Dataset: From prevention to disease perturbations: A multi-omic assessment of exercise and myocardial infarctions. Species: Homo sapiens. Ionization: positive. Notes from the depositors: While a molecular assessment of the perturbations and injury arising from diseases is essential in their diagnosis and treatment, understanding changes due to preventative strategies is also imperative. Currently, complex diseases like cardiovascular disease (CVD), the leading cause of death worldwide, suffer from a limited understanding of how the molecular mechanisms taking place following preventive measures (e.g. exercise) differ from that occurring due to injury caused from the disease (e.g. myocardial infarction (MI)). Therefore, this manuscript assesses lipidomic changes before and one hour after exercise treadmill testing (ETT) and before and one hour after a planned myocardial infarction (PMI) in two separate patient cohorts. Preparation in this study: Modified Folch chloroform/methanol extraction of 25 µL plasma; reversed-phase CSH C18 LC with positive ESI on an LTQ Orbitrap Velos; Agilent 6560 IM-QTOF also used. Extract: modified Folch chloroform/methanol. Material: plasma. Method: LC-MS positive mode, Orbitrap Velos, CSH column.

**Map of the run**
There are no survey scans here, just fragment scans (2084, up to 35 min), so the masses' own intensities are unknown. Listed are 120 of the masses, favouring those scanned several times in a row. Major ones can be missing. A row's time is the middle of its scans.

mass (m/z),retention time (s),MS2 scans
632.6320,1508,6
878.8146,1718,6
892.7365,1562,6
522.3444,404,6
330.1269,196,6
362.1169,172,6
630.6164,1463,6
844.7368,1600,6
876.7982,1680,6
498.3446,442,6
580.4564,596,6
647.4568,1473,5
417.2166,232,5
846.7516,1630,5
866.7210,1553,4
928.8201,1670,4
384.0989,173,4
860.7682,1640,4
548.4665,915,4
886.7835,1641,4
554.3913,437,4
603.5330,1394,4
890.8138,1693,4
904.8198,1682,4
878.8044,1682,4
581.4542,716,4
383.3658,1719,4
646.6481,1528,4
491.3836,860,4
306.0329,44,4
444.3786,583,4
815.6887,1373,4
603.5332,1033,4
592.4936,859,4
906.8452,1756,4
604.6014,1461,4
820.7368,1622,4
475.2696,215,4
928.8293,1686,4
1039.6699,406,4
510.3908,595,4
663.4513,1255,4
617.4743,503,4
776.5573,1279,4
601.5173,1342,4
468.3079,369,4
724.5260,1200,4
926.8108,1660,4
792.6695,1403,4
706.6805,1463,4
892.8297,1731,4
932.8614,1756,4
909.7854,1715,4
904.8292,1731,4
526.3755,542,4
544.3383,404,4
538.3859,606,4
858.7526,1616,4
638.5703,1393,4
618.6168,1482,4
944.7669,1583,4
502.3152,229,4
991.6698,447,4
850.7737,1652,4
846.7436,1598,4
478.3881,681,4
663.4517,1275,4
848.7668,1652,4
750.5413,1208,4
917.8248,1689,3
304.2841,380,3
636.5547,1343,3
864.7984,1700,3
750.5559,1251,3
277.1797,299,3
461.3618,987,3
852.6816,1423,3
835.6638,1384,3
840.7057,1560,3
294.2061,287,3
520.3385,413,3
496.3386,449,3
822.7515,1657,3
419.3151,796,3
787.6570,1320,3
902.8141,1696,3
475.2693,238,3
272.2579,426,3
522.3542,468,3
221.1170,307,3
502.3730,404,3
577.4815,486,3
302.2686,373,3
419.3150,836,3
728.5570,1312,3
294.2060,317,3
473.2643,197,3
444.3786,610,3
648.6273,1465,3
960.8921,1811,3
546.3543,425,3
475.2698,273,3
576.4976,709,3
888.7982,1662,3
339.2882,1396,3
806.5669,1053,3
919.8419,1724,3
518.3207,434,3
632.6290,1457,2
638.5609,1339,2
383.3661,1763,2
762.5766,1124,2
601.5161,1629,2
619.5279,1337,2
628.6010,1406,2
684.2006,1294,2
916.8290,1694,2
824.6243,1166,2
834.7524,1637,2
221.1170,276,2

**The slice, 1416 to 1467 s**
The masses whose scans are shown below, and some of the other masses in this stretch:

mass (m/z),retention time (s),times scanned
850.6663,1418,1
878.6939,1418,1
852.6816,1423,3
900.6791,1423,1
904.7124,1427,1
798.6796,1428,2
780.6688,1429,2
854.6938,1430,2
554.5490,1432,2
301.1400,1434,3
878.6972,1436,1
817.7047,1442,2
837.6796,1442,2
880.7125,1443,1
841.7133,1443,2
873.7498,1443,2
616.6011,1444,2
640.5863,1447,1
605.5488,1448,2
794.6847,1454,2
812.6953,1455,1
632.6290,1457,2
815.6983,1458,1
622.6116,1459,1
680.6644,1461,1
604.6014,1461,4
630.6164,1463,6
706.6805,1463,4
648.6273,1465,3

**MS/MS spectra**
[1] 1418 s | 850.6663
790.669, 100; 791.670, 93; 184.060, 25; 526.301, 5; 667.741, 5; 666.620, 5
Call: Tentative composition C50H93NO7P+. Likely class: Glycerophospholipids. A better scan would help confirm this.
Annotated peaks:
- 184.060 = C8H10NO4+
- 666.620 = C45H80NO2+
- 791.670 = C49H92O5P+

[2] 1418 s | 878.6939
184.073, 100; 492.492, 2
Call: [M+H]+ of PC O-44:5, C52H96NO7P (rule-based lipid annotation).
Annotated peaks:
- 184.073 = C5H15NO4P+

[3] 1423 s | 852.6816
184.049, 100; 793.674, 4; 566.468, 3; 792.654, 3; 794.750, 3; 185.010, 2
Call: Ion formula C50H95NO7P+; adduct and structure open. Likely class: Glycerophospholipids. A better scan would help confirm this.

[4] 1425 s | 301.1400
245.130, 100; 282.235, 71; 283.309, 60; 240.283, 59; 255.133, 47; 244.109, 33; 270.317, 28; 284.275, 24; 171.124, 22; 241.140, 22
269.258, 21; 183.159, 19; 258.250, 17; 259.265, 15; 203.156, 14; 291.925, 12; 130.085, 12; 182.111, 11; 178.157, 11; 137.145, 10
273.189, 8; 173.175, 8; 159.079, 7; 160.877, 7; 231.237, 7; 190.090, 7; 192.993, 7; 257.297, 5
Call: Tentative composition C16H22NaO4+. A better scan would help confirm this.

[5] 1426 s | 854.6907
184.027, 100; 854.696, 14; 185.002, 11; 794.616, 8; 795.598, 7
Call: Tentative composition C50H95NO7P+. What was isolated is the M+2 isotope of that ion.

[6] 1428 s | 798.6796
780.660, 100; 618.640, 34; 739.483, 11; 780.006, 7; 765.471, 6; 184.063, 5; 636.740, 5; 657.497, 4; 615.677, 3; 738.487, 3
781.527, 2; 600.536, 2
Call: Tentative composition C47H92NO8+.

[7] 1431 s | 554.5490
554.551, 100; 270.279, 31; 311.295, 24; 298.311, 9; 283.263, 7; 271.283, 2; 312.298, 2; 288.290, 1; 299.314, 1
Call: Tentative composition C35H72NO3+. A better scan would help confirm this.
Annotated peaks:
- 270.279 = C17H36NO+
- 283.263 = C18H35O2+
- 288.290 = C17H38NO2+
- 298.311 = C19H40NO+
- 311.295 = C20H39O2+
- 554.551 = precursor

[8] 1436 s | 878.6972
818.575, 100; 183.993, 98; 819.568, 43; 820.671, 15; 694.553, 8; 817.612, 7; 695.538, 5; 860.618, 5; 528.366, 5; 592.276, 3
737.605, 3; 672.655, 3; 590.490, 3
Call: Tentative composition C52H97NO7P+. A better scan would help confirm this.

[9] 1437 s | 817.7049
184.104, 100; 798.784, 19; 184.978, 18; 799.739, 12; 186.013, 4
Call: Tentative composition C47H96N2O6P+. What was isolated is the M+2 isotope of that ion.

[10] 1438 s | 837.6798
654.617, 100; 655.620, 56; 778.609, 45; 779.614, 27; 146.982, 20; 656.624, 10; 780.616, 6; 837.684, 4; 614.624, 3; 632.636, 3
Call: Likely formula C47H95N2O6P ([M+Na]+, ion C47H95N2NaO6P+). Likely class: Sphingolipids.
Annotated peaks:
- 146.982 = C2H5NaO4P+
- 778.609 = C44H86NNaO6P+
- 837.684 = precursor

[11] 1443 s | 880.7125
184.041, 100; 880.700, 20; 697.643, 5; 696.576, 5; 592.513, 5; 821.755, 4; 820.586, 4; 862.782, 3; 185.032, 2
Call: Tentative composition C52H99NO7P+.

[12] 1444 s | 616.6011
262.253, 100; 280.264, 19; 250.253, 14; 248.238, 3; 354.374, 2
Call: Ion formula C41H78NO2+; adduct and structure open. Likely class: Fatty Acyls.
Annotated peaks:
- 250.253 = C17H32N+
- 262.253 = C18H32N+
- 280.264 = C18H34NO+

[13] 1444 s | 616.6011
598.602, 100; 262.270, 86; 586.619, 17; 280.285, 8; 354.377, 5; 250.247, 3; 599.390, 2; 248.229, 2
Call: Tentative composition C41H78NO2+. A better scan would help confirm this. Some main peaks are unassigned, so the spectrum may be mixed.

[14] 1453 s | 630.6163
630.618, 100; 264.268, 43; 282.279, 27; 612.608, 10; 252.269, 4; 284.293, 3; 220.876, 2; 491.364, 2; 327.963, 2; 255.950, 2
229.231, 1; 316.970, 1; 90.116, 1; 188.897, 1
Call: Fragments are those of a ceramide. Mass fits Cer 18:1;O2/24:1, C42H81NO3, as [M+H-H2O]+.
Annotated peaks:
- 252.269 = C17H34N+
- 264.268 = C18H34N+
- 282.279 = C18H36NO+
- 612.608 = C42H78NO+
- 630.618 = precursor

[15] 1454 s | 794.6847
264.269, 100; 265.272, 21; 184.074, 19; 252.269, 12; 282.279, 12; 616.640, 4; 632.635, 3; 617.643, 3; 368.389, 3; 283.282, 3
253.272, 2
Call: Likely formula C48H93NO8 ([M+H-H2O]+, ion C48H92NO7+). Likely class: Sphingolipids.
Annotated peaks:
- 252.269 = C17H34N+
- 264.269 = C18H34N+
- 282.279 = C18H36NO+

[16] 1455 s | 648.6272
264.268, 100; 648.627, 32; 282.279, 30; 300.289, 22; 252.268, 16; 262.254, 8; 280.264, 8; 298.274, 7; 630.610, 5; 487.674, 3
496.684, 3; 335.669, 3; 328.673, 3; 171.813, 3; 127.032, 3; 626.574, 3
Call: Comes out with scan 14, and together they fit one molecule, C42H81NO3, as [M+H-H2O]+ there and [M+H]+ here. The fragments point to ceramide: Cer 18:1;O2/24:1, C42H81NO3, [M+H]+.
Annotated peaks:
- 252.268 = C17H34N+
- 264.268 = C18H34N+
- 280.264 = C18H34NO+
- 282.279 = C18H36NO+
- 298.274 = C18H36NO2+
- 300.289 = C18H38NO2+
- 648.627 = precursor

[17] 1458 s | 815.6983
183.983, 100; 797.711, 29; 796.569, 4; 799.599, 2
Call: Tentative composition C47H96N2O6P+. Some main peaks are unassigned, so the spectrum may be mixed.

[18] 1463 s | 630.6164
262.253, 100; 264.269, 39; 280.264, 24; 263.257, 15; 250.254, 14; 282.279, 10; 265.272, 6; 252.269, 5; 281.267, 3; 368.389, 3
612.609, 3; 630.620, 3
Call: [M+H-H2O]+ of Cer 42:2;O2, C42H81NO3 (rule-based lipid annotation).
Annotated peaks:
- 250.254 = C17H32N+
- 252.269 = C17H34N+
- 262.253 = C18H32N+
- 264.269 = C18H34N+
- 280.264 = C18H34NO+
- 282.279 = C18H36NO+
- 630.620 = precursor

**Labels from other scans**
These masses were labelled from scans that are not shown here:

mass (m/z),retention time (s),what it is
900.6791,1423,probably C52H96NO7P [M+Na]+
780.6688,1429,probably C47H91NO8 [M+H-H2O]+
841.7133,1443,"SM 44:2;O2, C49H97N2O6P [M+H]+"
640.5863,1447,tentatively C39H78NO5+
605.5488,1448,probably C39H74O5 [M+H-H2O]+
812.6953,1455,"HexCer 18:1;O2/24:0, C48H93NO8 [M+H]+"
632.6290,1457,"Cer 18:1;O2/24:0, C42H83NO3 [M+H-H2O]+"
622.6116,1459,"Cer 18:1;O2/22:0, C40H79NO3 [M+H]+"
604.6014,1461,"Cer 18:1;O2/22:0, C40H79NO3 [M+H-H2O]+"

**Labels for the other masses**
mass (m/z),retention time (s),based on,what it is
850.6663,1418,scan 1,tentatively C50H93NO7P+
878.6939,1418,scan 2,"PC O-44:5, C52H96NO7P [M+H]+"
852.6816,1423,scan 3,probably C50H95NO7P+
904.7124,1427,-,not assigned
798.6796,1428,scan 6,tentatively C47H92NO8+
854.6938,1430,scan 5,perhaps an isotope peak of C50H95NO7P+
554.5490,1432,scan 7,tentatively C35H72NO3+
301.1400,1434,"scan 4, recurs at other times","tentatively C16H22NaO4+ (perhaps background, or a peak's tail)"
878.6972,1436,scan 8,tentatively C52H97NO7P+
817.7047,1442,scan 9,perhaps an isotope peak of C47H96N2O6P+
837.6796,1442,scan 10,probably C47H95N2O6P [M+Na]+
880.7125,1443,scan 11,tentatively C52H99NO7P+
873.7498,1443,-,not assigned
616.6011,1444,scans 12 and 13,C41H78NO2+
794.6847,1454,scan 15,probably C48H93NO8 [M+H-H2O]+
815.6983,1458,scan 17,tentatively C47H96N2O6P+ (the spectrum may be mixed)
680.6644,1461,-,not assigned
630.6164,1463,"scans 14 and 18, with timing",probably [M+H-H2O]+ of the molecule that gives 648.6273 (Cer 18:1;O2/24:1)
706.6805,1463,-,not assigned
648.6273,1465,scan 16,"Cer 18:1;O2/24:1, C42H81NO3 [M+H]+"

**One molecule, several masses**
- At 1465 s, 2 masses probably come from one molecule, Cer 18:1;O2/24:1 (C42H81NO3): 648.6273 [M+H]+ and 630.6164 [M+H-H2O]+.